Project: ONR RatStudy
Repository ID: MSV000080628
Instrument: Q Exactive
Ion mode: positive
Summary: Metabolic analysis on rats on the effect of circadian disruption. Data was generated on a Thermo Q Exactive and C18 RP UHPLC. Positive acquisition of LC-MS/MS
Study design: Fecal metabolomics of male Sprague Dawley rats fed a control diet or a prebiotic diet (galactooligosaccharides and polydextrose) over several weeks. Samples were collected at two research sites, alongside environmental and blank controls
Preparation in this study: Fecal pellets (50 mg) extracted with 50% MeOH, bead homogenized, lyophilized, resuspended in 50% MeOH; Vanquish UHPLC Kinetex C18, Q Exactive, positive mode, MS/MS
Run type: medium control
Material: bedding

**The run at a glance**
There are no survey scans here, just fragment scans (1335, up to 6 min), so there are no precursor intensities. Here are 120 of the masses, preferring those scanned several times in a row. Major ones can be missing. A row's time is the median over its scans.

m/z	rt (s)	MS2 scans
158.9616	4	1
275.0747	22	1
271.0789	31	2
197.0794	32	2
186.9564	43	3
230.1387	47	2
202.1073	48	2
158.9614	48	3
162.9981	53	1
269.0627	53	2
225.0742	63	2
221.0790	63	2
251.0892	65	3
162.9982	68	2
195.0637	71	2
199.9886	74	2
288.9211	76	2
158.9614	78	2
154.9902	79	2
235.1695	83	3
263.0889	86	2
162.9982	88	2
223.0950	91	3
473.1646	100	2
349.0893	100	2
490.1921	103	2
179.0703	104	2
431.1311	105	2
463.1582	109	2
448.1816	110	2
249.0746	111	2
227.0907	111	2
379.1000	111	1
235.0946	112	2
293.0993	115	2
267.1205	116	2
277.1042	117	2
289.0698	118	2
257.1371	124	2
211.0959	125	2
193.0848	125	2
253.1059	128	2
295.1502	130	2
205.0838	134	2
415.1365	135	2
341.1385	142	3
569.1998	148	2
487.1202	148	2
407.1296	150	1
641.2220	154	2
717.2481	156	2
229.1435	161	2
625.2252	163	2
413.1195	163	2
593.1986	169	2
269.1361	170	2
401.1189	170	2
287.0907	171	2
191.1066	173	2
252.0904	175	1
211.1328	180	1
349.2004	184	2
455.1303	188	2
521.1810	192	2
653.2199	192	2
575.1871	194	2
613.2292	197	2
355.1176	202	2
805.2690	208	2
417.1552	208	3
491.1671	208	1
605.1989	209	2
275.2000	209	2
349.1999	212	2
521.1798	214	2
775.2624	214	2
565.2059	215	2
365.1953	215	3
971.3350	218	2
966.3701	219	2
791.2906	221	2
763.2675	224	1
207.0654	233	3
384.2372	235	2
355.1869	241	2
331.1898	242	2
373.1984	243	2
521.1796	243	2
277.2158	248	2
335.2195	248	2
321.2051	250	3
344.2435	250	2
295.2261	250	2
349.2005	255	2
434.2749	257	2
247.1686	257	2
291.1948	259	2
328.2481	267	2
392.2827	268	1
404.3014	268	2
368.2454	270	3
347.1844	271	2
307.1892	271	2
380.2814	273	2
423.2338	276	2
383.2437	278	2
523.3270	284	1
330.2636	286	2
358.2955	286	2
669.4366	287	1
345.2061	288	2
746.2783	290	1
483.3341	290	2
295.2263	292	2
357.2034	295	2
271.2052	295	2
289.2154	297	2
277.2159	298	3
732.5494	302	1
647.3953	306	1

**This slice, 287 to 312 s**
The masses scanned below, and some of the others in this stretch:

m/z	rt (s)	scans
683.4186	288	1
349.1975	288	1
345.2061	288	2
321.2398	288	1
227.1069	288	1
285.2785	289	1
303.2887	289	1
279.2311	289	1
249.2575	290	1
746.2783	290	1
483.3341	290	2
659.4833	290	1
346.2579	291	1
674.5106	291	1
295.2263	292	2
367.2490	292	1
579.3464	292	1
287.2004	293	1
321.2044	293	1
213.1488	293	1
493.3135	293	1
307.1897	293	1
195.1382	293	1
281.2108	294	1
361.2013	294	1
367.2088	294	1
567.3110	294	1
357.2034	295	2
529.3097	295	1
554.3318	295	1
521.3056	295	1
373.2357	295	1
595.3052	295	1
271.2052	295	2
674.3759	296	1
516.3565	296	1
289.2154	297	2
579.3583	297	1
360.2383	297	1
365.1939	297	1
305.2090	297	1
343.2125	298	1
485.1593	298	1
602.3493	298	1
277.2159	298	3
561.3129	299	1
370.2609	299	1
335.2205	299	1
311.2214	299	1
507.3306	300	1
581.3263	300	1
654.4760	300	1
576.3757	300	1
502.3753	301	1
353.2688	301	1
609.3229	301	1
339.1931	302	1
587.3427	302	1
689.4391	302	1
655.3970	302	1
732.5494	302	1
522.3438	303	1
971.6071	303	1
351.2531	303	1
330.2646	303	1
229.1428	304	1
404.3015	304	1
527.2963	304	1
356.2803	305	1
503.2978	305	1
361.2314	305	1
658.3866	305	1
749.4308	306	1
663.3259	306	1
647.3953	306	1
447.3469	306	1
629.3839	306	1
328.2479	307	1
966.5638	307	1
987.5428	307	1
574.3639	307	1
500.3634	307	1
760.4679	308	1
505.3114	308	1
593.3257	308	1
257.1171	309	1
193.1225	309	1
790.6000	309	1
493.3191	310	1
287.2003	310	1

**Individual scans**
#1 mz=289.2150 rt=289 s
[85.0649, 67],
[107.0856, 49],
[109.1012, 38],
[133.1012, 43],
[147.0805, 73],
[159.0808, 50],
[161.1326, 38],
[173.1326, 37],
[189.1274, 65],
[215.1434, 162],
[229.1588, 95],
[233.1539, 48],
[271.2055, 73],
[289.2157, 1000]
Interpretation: Composition C19H29O2+; not identified further.
Fragment ions:
85.0649 = C5H9O+
107.0856 = C8H11+
109.1012 = C8H13+
133.1012 = C10H13+
147.0805 = C10H11O+
159.0808 = C11H11O+
161.1326 = C12H17+
173.1326 = C13H17+
189.1274 = C13H17O+
215.1434 = C15H19O+
229.1588 = C16H21O+
233.1539 = C15H21O2+
271.2055 = C19H27O+
289.2157 = C19H29O2+ (precursor)

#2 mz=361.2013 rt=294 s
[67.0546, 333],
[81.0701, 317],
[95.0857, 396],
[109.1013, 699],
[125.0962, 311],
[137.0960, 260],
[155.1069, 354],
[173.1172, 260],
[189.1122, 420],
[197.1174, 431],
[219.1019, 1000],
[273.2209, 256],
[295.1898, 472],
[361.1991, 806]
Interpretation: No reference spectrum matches. Candidate ion formulas, none certain: C21H29O5+, score 0.68. Under C21H29O5+: assigned ions: 295.1898 C17H27O4+, 273.2209 C19H29O+, 219.1019 C13H15O3+, 197.1174 C11H17O3+, 189.1122 C9H17O4+, 173.1172 C9H17O3+, 155.1069 C9H15O2+, 137.0960 C9H13O+, 125.0962 C8H13O+, 109.1013 C8H13+, 95.0857 C7H11+, 81.0701 C6H9+, 67.0546 C5H7+.

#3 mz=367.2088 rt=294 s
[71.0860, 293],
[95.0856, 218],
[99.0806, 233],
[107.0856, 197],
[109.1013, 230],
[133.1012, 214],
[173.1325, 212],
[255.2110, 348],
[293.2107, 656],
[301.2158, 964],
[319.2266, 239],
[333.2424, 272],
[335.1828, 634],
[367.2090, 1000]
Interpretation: Ion formula probably C18H32NaO6+. The call may need more than this one scan.
Fragment ions:
71.0860 = C5H11+
95.0856 = C7H11+
99.0806 = C6H11O+
107.0856 = C8H11+
109.1013 = C8H13+
133.1012 = C10H13+
173.1325 = C13H17+
293.2107 = C18H29O3+
335.1828 = C17H28NaO5+
367.2090 = C18H32NaO6+ (precursor)

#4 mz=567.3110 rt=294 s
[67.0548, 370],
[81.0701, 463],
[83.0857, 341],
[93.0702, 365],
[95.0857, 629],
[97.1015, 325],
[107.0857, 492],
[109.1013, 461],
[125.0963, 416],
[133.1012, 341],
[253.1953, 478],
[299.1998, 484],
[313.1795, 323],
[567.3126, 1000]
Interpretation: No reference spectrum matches. Candidate ion formulas, none certain: C37H43O5+, score 0.26. Fragments with one fitting formula: 133.1012 C10H13+, 125.0963 C8H13O+, 109.1013 C8H13+, 107.0857 C8H11+, 97.1015 C7H13+, 95.0857 C7H11+, 93.0702 C7H9+, 83.0857 C6H11+, 81.0701 C6H9+, 67.0548 C5H7+.

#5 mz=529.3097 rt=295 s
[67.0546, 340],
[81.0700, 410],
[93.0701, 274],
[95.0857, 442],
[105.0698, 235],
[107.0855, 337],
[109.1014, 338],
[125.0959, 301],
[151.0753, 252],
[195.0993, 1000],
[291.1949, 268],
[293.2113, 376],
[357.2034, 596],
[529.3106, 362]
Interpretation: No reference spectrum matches. Formula: undetermined. Fragments with one fitting formula: 109.1014 C8H13+, 107.0855 C8H11+, 105.0698 C8H9+, 95.0857 C7H11+, 93.0701 C7H9+, 81.0700 C6H9+, 67.0546 C5H7+.

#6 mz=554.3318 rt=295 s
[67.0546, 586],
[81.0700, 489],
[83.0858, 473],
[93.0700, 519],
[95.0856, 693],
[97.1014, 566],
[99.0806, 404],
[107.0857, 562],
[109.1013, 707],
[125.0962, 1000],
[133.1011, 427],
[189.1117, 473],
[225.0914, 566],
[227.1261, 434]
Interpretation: Ion formula probably C29H48NO9+.
Fragment ions:
67.0546 = C5H7+
81.0700 = C6H9+
83.0858 = C6H11+
93.0700 = C7H9+
95.0856 = C7H11+
97.1014 = C7H13+
99.0806 = C6H11O+
107.0857 = C8H11+
109.1013 = C8H13+
125.0962 = C8H13O+
133.1011 = C10H13+
189.1117 = C9H17O4+
225.0914 = C15H13O2+

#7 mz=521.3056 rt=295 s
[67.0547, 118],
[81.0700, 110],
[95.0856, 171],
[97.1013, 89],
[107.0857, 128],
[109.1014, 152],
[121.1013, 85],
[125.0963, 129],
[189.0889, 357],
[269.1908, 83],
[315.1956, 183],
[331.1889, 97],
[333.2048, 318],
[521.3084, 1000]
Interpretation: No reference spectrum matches. Formula: undetermined. Fragments with one fitting formula: 121.1013 C9H13+, 109.1014 C8H13+, 107.0857 C8H11+, 97.1013 C7H13+, 95.0856 C7H11+, 81.0700 C6H9+, 67.0547 C5H7+.

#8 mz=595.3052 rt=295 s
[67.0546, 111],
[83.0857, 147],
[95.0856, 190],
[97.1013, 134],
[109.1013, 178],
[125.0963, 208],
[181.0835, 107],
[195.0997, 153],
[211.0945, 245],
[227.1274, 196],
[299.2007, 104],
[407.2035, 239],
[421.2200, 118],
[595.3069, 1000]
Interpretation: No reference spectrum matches. Formula: undetermined. Fragments with one fitting formula: 125.0963 C8H13O+, 109.1013 C8H13+, 97.1013 C7H13+, 95.0856 C7H11+, 83.0857 C6H11+, 67.0546 C5H7+.

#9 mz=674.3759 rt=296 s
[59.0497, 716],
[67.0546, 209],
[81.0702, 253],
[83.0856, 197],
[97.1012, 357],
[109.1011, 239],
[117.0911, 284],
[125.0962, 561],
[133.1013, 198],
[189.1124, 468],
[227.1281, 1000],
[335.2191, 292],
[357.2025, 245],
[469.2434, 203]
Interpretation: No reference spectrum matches. Formula: undetermined. Fragments with one fitting formula: 133.1013 C10H13+, 109.1011 C8H13+, 97.1012 C7H13+, 83.0856 C6H11+, 81.0702 C6H9+, 67.0546 C5H7+, 59.0497 C3H7O+.

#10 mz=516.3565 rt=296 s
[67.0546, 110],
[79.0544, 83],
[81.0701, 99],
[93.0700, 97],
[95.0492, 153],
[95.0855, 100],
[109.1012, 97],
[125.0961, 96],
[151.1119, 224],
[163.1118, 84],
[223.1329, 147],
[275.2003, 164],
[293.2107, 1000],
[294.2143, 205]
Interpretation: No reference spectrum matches. Formula: undetermined. Fragments with one fitting formula: 109.1012 C8H13+, 95.0855 C7H11+, 93.0700 C7H9+, 81.0701 C6H9+, 79.0544 C6H7+, 67.0546 C5H7+.

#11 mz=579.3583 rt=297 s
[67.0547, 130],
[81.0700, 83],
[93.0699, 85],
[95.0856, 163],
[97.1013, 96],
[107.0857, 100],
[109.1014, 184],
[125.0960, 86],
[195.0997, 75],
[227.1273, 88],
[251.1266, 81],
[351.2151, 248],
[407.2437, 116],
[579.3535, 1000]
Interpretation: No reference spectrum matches. Formula: undetermined. Fragments with one fitting formula: 109.1014 C8H13+, 107.0857 C8H11+, 97.1013 C7H13+, 95.0856 C7H11+, 93.0699 C7H9+, 81.0700 C6H9+, 67.0547 C5H7+.

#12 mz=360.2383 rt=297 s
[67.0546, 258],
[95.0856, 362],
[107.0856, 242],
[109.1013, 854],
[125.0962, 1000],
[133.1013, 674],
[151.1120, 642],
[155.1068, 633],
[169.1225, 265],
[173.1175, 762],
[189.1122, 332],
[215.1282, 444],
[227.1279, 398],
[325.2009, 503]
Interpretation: Composition C18H34NO6+; not identified further.
Fragment ions:
67.0546 = C5H7+
95.0856 = C7H11+
107.0856 = C8H11+
109.1013 = C8H13+
125.0962 = C8H13O+
133.1013 = C10H13+
151.1120 = C10H15O+
155.1068 = C9H15O2+
169.1225 = C10H17O2+
173.1175 = C9H17O3+
189.1122 = C9H17O4+
215.1282 = C11H19O4+
227.1279 = C12H19O4+
325.2009 = C18H29O5+

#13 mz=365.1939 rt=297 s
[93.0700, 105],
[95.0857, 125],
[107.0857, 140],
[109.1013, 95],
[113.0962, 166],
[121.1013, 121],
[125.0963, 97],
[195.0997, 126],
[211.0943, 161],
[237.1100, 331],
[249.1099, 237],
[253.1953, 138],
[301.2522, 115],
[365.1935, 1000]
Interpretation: Composition C18H30NaO6+; not identified further. This ion alone may not settle the call.
Fragment ions:
93.0700 = C7H9+
95.0857 = C7H11+
107.0857 = C8H11+
109.1013 = C8H13+
113.0962 = C7H13O+
121.1013 = C9H13+
125.0963 = C8H13O+
195.0997 = C9H16NaO3+
211.0943 = C9H16NaO4+
237.1100 = C11H18NaO4+
249.1099 = C12H18NaO4+
365.1935 = C18H30NaO6+ (precursor)

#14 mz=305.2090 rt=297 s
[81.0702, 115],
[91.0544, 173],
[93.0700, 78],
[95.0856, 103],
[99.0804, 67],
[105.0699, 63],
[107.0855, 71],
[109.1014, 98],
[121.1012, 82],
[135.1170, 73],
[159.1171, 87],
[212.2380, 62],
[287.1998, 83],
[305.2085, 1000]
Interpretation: Ion C17H30NaO3+, likely [M+Na]+ of C17H30O3; structure open.
Fragment ions:
81.0702 = C6H9+
91.0544 = C7H7+
93.0700 = C7H9+
95.0856 = C7H11+
99.0804 = C6H11O+
105.0699 = C8H9+
107.0855 = C8H11+
109.1014 = C8H13+
121.1012 = C9H13+
135.1170 = C10H15+
159.1171 = C12H15+
287.1998 = C17H28NaO2+
305.2085 = C17H30NaO3+ (precursor)

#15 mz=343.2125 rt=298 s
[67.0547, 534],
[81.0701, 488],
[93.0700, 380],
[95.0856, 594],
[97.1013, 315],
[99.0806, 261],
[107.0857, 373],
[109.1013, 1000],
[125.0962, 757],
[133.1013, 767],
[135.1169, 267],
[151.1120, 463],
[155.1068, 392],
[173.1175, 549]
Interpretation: Ion C18H31O6+, likely [M+H]+ of C18H30O6; structure open.
Fragment ions:
67.0547 = C5H7+
81.0701 = C6H9+
93.0700 = C7H9+
95.0856 = C7H11+
97.1013 = C7H13+
99.0806 = C6H11O+
107.0857 = C8H11+
109.1013 = C8H13+
125.0962 = C8H13O+
133.1013 = C10H13+
135.1169 = C10H15+
151.1120 = C10H15O+
155.1068 = C9H15O2+
173.1175 = C9H17O3+

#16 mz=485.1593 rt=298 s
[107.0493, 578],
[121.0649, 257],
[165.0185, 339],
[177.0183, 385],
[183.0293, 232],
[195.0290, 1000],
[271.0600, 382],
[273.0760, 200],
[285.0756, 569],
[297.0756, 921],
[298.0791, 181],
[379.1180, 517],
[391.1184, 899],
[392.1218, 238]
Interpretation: Ion C29H25O7+, likely [M+H]+ of C29H24O7; structure open. Class: Diarylheptanoids.
Fragment ions:
107.0493 = C7H7O+
121.0649 = C8H9O+
165.0185 = C8H5O4+
177.0183 = C9H5O4+
183.0293 = C8H7O5+
195.0290 = C9H7O5+
271.0600 = C15H11O5+
273.0760 = C15H13O5+
285.0756 = C16H13O5+
297.0756 = C17H13O5+
379.1180 = C22H19O6+
391.1184 = C23H19O6+

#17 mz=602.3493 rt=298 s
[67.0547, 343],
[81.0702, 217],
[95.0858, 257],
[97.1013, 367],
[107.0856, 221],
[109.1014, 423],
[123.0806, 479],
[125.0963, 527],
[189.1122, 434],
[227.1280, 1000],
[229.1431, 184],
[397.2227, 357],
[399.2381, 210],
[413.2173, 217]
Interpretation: Ion C30H52NO11+, likely [M+NH4]+ of C30H48O11; structure open.
Fragment ions:
67.0547 = C5H7+
81.0702 = C6H9+
95.0858 = C7H11+
97.1013 = C7H13+
107.0856 = C8H11+
109.1014 = C8H13+
123.0806 = C8H11O+
125.0963 = C8H13O+
189.1122 = C9H17O4+
227.1280 = C12H19O4+
229.1431 = C12H21O4+
397.2227 = C21H33O7+
399.2381 = C21H35O7+
413.2173 = C21H33O8+

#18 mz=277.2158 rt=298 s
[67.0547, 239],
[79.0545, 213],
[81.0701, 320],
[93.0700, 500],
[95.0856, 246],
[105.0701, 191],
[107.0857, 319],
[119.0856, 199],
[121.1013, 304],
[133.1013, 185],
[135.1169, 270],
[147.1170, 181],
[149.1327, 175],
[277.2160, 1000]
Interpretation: Composition C18H29O2+; not identified further.
Fragment ions:
67.0547 = C5H7+
79.0545 = C6H7+
81.0701 = C6H9+
93.0700 = C7H9+
95.0856 = C7H11+
105.0701 = C8H9+
107.0857 = C8H11+
119.0856 = C9H11+
121.1013 = C9H13+
133.1013 = C10H13+
135.1169 = C10H15+
147.1170 = C11H15+
149.1327 = C11H17+
277.2160 = C18H29O2+ (precursor)

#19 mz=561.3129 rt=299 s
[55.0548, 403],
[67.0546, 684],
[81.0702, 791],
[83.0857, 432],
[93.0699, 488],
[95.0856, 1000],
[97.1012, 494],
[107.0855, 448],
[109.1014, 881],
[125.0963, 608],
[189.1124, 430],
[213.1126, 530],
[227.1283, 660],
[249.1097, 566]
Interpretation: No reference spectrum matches. Candidate ion formulas, none certain: C24H49O14+, score 0.59. The first would be C24H48O14 as [M+H]+. Under C24H49O14+: assigned ions: 227.1283 C12H19O4+, 213.1126 C11H17O4+, 189.1124 C9H17O4+, 125.0963 C8H13O+, 109.1014 C8H13+, 107.0855 C8H11+, 97.1012 C7H13+, 95.0856 C7H11+, 93.0699 C7H9+, 83.0857 C6H11+, 81.0702 C6H9+, 67.0546 C5H7+, 55.0548 C4H7+.

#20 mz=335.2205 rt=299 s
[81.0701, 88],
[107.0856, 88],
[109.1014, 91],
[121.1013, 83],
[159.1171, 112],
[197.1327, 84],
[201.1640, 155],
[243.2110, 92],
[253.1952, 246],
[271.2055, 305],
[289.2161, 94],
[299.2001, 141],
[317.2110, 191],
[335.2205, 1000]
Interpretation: Composition C20H31O4+; not identified further. Class: Prenol lipids.
Fragment ions:
81.0701 = C6H9+
107.0856 = C8H11+
109.1014 = C8H13+
121.1013 = C9H13+
159.1171 = C12H15+
201.1640 = C15H21+
243.2110 = C18H27+
253.1952 = C19H25+
271.2055 = C19H27O+
289.2161 = C19H29O2+
299.2001 = C20H27O2+
317.2110 = C20H29O3+
335.2205 = C20H31O4+ (precursor)

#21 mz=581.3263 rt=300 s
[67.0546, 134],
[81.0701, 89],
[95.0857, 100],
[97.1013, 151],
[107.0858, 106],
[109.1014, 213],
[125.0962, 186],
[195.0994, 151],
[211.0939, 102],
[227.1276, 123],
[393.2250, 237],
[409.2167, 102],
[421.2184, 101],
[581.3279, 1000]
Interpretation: Ion formula probably C29H50NaO10+.
Fragment ions:
67.0546 = C5H7+
81.0701 = C6H9+
95.0857 = C7H11+
97.1013 = C7H13+
107.0858 = C8H11+
109.1014 = C8H13+
125.0962 = C8H13O+
195.0994 = C9H16NaO3+
211.0939 = C9H16NaO4+
227.1276 = C12H19O4+
421.2184 = C21H34NaO7+
581.3279 = C29H50NaO10+ (precursor)

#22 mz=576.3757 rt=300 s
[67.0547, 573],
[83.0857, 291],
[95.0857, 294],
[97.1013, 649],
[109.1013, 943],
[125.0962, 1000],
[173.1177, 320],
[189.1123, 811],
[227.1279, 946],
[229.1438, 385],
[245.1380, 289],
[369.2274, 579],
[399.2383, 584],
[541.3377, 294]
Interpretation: Ion formula probably C29H54NO10+.
Fragment ions:
67.0547 = C5H7+
83.0857 = C6H11+
95.0857 = C7H11+
97.1013 = C7H13+
109.1013 = C8H13+
125.0962 = C8H13O+
173.1177 = C9H17O3+
189.1123 = C9H17O4+
227.1279 = C12H19O4+
229.1438 = C12H21O4+
245.1380 = C12H21O5+
369.2274 = C20H33O6+
399.2383 = C21H35O7+
541.3377 = C29H49O9+

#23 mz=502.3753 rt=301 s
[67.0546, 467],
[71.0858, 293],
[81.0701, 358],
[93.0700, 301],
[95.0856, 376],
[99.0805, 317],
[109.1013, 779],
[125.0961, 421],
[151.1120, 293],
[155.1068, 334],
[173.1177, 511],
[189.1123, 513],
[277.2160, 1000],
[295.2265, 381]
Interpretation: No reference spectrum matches. Candidate ion formulas, none certain: C27H52NO7+, score 0.21. Fragments with one fitting formula: 173.1177 C9H17O3+, 151.1120 C10H15O+, 109.1013 C8H13+, 95.0856 C7H11+, 93.0700 C7H9+, 81.0701 C6H9+, 71.0858 C5H11+, 67.0546 C5H7+.

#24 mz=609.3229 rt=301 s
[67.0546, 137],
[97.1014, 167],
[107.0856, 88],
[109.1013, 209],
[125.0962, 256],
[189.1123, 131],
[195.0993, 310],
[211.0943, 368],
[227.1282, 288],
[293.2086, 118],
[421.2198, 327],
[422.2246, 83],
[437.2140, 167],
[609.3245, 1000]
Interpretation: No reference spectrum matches. Formula: undetermined. Fragments with one fitting formula: 109.1013 C8H13+, 107.0856 C8H11+, 97.1014 C7H13+, 67.0546 C5H7+.

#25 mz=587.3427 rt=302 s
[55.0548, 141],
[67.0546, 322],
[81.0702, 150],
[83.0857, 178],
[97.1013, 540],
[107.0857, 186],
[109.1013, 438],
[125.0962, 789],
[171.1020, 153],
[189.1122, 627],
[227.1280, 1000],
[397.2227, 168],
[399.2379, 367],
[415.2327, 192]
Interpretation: Ion formula probably C30H51O11+.
Fragment ions:
55.0548 = C4H7+
67.0546 = C5H7+
81.0702 = C6H9+
83.0857 = C6H11+
97.1013 = C7H13+
107.0857 = C8H11+
109.1013 = C8H13+
125.0962 = C8H13O+
171.1020 = C9H15O3+
189.1122 = C9H17O4+
227.1280 = C12H19O4+
397.2227 = C21H33O7+
399.2379 = C21H35O7+
415.2327 = C21H35O8+

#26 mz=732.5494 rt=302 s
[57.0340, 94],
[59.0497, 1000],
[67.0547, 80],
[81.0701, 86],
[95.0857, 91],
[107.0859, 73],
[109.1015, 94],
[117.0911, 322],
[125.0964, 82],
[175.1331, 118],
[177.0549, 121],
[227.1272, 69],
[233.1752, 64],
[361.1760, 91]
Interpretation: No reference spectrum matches. Candidate ion formulas, none certain: C40H79NO8P+, score 0.30. Fragments with one fitting formula: 125.0964 C8H13O+, 109.1015 C8H13+, 107.0859 C8H11+, 95.0857 C7H11+, 81.0701 C6H9+, 67.0547 C5H7+, 59.0497 C3H7O+, 57.0340 C3H5O+.

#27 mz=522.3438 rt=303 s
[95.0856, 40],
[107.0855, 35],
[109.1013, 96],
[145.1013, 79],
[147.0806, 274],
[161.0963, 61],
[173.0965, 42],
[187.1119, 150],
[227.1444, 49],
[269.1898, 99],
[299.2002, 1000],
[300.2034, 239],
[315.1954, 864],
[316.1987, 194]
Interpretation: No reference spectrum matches. Formula: undetermined. Fragments with one fitting formula: 145.1013 C11H13+, 109.1013 C8H13+.

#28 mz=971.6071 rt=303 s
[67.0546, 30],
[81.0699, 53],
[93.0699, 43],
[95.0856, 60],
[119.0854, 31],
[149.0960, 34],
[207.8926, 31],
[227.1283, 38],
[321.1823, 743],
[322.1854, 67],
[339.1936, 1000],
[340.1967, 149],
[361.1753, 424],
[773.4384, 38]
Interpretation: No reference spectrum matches. Formula: undetermined. Fragments with one fitting formula: 95.0856 C7H11+, 81.0699 C6H9+.

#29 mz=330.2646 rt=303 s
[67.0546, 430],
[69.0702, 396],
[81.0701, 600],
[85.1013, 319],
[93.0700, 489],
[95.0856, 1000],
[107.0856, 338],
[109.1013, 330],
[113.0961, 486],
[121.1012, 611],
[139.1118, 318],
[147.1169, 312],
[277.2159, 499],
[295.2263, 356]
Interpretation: [M+NH4]+ of C18H32O4; a weak lead is CCCCCC1OC1CC1OC1CCCCCCCC(=O)O or something close to it.
Fragment ions:
67.0546 = C5H7+
69.0702 = C5H9+
81.0701 = C6H9+
85.1013 = C6H13+
93.0700 = C7H9+
95.0856 = C7H11+
107.0856 = C8H11+
109.1013 = C8H13+
113.0961 = C7H13O+
121.1012 = C9H13+
139.1118 = C9H15O+
147.1169 = C11H15+
277.2159 = C18H29O2+
295.2263 = C18H31O3+
Chance of each structure for C18H32O4 [M+NH4]+:
CCCCCC1OC1CC1OC1CCCCCCCC(=O)O (0.41)
not listed (0.59)

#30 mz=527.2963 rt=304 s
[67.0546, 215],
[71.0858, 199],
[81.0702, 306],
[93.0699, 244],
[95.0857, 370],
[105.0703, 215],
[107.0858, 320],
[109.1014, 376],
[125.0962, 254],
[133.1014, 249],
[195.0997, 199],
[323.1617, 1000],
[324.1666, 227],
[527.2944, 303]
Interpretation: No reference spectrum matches. Formula: undetermined. Fragments with one fitting formula: 133.1014 C10H13+, 109.1014 C8H13+, 107.0858 C8H11+, 105.0703 C8H9+, 95.0857 C7H11+, 93.0699 C7H9+, 81.0702 C6H9+, 71.0858 C5H11+, 67.0546 C5H7+.

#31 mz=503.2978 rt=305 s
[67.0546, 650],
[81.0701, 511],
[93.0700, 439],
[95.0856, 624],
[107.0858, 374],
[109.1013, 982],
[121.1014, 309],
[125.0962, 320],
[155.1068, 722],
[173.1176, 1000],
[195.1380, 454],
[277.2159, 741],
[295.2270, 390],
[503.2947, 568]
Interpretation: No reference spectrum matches. Formula: undetermined. Fragments with one fitting formula: 173.1176 C9H17O3+, 121.1014 C9H13+, 109.1013 C8H13+, 107.0858 C8H11+, 95.0856 C7H11+, 93.0700 C7H9+, 81.0701 C6H9+, 67.0546 C5H7+.

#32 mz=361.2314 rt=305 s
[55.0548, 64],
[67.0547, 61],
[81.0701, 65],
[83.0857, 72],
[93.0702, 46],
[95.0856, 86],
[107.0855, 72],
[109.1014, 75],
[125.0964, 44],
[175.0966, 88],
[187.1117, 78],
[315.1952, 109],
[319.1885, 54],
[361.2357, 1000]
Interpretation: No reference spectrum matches. Formula: undetermined. Fragments with one fitting formula: 125.0964 C8H13O+, 109.1014 C8H13+, 107.0855 C8H11+, 95.0856 C7H11+, 93.0702 C7H9+, 83.0857 C6H11+, 81.0701 C6H9+, 67.0547 C5H7+, 55.0548 C4H7+.

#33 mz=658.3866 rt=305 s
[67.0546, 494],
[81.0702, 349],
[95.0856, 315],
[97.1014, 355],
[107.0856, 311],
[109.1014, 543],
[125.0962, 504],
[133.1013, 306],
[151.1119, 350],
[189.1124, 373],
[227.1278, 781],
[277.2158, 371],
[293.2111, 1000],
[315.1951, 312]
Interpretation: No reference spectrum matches. Candidate ion formulas, none certain: C37H57NO7P+, score 0.10. Fragments with one fitting formula: 133.1013 C10H13+, 109.1014 C8H13+, 107.0856 C8H11+, 97.1014 C7H13+, 95.0856 C7H11+, 81.0702 C6H9+, 67.0546 C5H7+.

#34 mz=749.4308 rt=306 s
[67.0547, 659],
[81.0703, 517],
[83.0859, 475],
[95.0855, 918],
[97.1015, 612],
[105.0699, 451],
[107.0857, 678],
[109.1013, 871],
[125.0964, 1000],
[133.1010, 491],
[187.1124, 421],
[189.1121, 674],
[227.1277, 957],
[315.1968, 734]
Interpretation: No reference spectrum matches. Candidate ion formulas, none certain: C37H65O15+, score 0.38. Fragments with one fitting formula: 133.1010 C10H13+, 125.0964 C8H13O+, 109.1013 C8H13+, 107.0857 C8H11+, 105.0699 C8H9+, 97.1015 C7H13+, 95.0855 C7H11+, 83.0859 C6H11+, 81.0703 C6H9+, 67.0547 C5H7+.

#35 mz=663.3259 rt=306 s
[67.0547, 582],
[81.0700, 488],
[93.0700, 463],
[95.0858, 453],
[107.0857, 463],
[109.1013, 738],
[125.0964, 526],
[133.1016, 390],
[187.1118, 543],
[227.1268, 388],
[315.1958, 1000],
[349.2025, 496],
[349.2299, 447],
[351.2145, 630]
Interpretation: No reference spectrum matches. Formula: undetermined. Fragments with one fitting formula: 133.1016 C10H13+, 125.0964 C8H13O+, 109.1013 C8H13+, 107.0857 C8H11+, 95.0858 C7H11+, 93.0700 C7H9+, 81.0700 C6H9+, 67.0547 C5H7+.

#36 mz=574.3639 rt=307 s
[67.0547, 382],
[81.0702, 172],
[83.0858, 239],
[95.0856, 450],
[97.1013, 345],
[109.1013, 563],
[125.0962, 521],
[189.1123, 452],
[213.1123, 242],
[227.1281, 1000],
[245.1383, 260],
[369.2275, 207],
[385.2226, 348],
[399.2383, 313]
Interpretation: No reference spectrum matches. Candidate ion formulas, none certain: C35H48N3O4+, score 0.15. Fragments with one fitting formula: 109.1013 C8H13+, 97.1013 C7H13+, 95.0856 C7H11+, 83.0858 C6H11+, 81.0702 C6H9+, 67.0547 C5H7+.

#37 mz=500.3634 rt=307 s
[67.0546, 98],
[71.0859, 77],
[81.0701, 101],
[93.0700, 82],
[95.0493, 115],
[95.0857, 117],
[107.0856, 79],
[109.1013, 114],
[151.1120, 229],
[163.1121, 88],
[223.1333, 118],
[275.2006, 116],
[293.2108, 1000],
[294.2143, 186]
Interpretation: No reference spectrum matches. Formula: undetermined. Fragments with one fitting formula: 163.1121 C11H15O+, 151.1120 C10H15O+, 109.1013 C8H13+, 107.0856 C8H11+, 95.0857 C7H11+, 93.0700 C7H9+, 81.0701 C6H9+, 71.0859 C5H11+, 67.0546 C5H7+.

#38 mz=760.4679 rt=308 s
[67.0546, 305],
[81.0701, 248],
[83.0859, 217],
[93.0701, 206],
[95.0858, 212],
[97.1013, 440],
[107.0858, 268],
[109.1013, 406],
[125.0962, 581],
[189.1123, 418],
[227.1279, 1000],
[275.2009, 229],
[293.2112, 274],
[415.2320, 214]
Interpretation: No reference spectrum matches. Formula: undetermined. Fragments with one fitting formula: 109.1013 C8H13+, 107.0858 C8H11+, 97.1013 C7H13+, 95.0858 C7H11+, 93.0701 C7H9+, 83.0859 C6H11+, 81.0701 C6H9+, 67.0546 C5H7+.

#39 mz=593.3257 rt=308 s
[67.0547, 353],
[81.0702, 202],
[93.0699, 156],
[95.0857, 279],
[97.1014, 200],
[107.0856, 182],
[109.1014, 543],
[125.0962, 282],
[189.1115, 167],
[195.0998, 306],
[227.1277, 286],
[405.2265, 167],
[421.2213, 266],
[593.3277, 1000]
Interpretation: Ion formula probably C30H50NaO10+.
Fragment ions:
67.0547 = C5H7+
81.0702 = C6H9+
93.0699 = C7H9+
95.0857 = C7H11+
97.1014 = C7H13+
107.0856 = C8H11+
109.1014 = C8H13+
125.0962 = C8H13O+
189.1115 = C9H17O4+
195.0998 = C9H16NaO3+
227.1277 = C12H19O4+
593.3277 = C30H50NaO10+ (precursor)

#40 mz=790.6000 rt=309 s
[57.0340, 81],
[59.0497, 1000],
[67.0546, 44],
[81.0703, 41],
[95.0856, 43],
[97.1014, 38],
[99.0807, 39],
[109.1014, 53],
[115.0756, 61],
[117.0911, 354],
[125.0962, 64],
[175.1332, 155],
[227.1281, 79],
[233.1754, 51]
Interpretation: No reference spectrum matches. Formula: undetermined. Fragments with one fitting formula: 115.0756 C6H11O2+, 109.1014 C8H13+, 59.0497 C3H7O+, 57.0340 C3H5O+.

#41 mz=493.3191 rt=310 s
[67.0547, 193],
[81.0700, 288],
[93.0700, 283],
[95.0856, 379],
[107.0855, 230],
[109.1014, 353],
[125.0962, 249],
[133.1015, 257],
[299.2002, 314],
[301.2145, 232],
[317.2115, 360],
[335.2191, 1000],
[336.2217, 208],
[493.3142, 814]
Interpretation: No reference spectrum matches. Formula: undetermined. Fragments with one fitting formula: 133.1015 C10H13+, 109.1014 C8H13+, 107.0855 C8H11+, 95.0856 C7H11+, 93.0700 C7H9+, 81.0700 C6H9+, 67.0547 C5H7+.

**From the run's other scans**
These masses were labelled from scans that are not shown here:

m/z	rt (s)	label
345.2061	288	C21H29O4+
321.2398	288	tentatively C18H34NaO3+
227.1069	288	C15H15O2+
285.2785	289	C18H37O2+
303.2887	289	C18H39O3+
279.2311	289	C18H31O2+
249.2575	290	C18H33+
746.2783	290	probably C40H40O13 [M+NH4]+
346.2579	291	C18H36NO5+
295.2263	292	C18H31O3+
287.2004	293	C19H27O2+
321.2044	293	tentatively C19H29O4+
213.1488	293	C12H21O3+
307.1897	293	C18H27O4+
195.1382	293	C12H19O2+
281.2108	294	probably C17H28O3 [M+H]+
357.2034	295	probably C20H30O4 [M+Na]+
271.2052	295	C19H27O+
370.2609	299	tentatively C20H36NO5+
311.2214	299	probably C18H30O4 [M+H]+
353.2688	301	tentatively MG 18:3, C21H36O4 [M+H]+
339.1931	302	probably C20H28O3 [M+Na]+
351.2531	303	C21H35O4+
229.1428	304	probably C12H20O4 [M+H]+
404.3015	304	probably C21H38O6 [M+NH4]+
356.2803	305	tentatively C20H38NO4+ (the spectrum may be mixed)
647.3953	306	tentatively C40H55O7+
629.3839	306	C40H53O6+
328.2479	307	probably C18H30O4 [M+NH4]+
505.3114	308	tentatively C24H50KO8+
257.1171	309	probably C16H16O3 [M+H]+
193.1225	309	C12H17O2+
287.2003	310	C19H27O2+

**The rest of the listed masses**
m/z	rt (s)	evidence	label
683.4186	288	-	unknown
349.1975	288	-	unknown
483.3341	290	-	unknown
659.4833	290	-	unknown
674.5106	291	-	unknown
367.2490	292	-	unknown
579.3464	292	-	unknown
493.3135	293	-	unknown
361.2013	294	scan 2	unknown
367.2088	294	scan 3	tentatively C18H32NaO6+
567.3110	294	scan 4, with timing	probably [M+H-H2O]+ of the molecule that gives 602.3493 (C30H48O11)
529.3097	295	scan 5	unknown
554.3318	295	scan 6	tentatively C29H48NO9+
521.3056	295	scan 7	unknown
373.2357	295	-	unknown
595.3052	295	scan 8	unknown
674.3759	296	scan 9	unknown
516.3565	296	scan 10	unknown
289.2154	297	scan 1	C19H29O2+
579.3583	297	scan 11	unknown
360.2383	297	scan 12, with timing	probably [M+NH4]+ of the molecule that gives 343.2125 (C18H30O6)
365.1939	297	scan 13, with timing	probably [M+Na]+ of the molecule that gives 343.2125 (C18H30O6)
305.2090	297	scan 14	probably C17H30O3 [M+Na]+
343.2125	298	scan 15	probably C18H30O6 [M+H]+
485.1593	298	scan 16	probably C29H24O7 [M+H]+
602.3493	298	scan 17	probably C30H48O11 [M+NH4]+
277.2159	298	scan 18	C18H29O2+
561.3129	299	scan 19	unknown
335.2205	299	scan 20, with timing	C20H31O4+, though it may just be [M+Na]+ of the molecule that gives 330.2646 (tentatively CCCCCC1OC1CC1OC1CCCCCCCC(=O)O or an isomer)
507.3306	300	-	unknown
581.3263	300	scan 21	tentatively C29H50NaO10+
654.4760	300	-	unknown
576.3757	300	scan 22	tentatively C29H54NO10+
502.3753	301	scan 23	unknown
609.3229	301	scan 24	unknown
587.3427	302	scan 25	tentatively C30H51O11+
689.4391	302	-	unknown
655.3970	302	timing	probably [2M+Na]+ of the molecule that gives 339.1931 (C20H28O3)
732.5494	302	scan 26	unknown
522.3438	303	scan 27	unknown
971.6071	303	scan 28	unknown
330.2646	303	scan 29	tentatively CCCCCC1OC1CC1OC1CCCCCCCC(=O)O or an isomer, C18H32O4 [M+NH4]+
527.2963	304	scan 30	unknown
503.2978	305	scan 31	unknown
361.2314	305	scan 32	unknown
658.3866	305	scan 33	unknown
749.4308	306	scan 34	unknown
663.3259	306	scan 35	unknown
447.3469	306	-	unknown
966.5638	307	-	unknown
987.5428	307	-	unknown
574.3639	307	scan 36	unknown
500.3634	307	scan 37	unknown
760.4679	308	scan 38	unknown
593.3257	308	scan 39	tentatively C30H50NaO10+
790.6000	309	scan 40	unknown
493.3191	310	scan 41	unknown

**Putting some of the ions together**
- At 298 s, 3 masses probably come from one molecule, C18H30O6: 343.2125 [M+H]+, 365.1939 [M+Na]+ and 360.2383 [M+NH4]+.
- At 298 s, 2 masses probably come from one molecule, C30H48O11: 602.3493 [M+NH4]+ and 567.3110 [M+H-H2O]+.
- At 302 s, 2 masses probably come from one molecule, C20H28O3: 339.1931 [M+Na]+ and 655.3970 [2M+Na]+.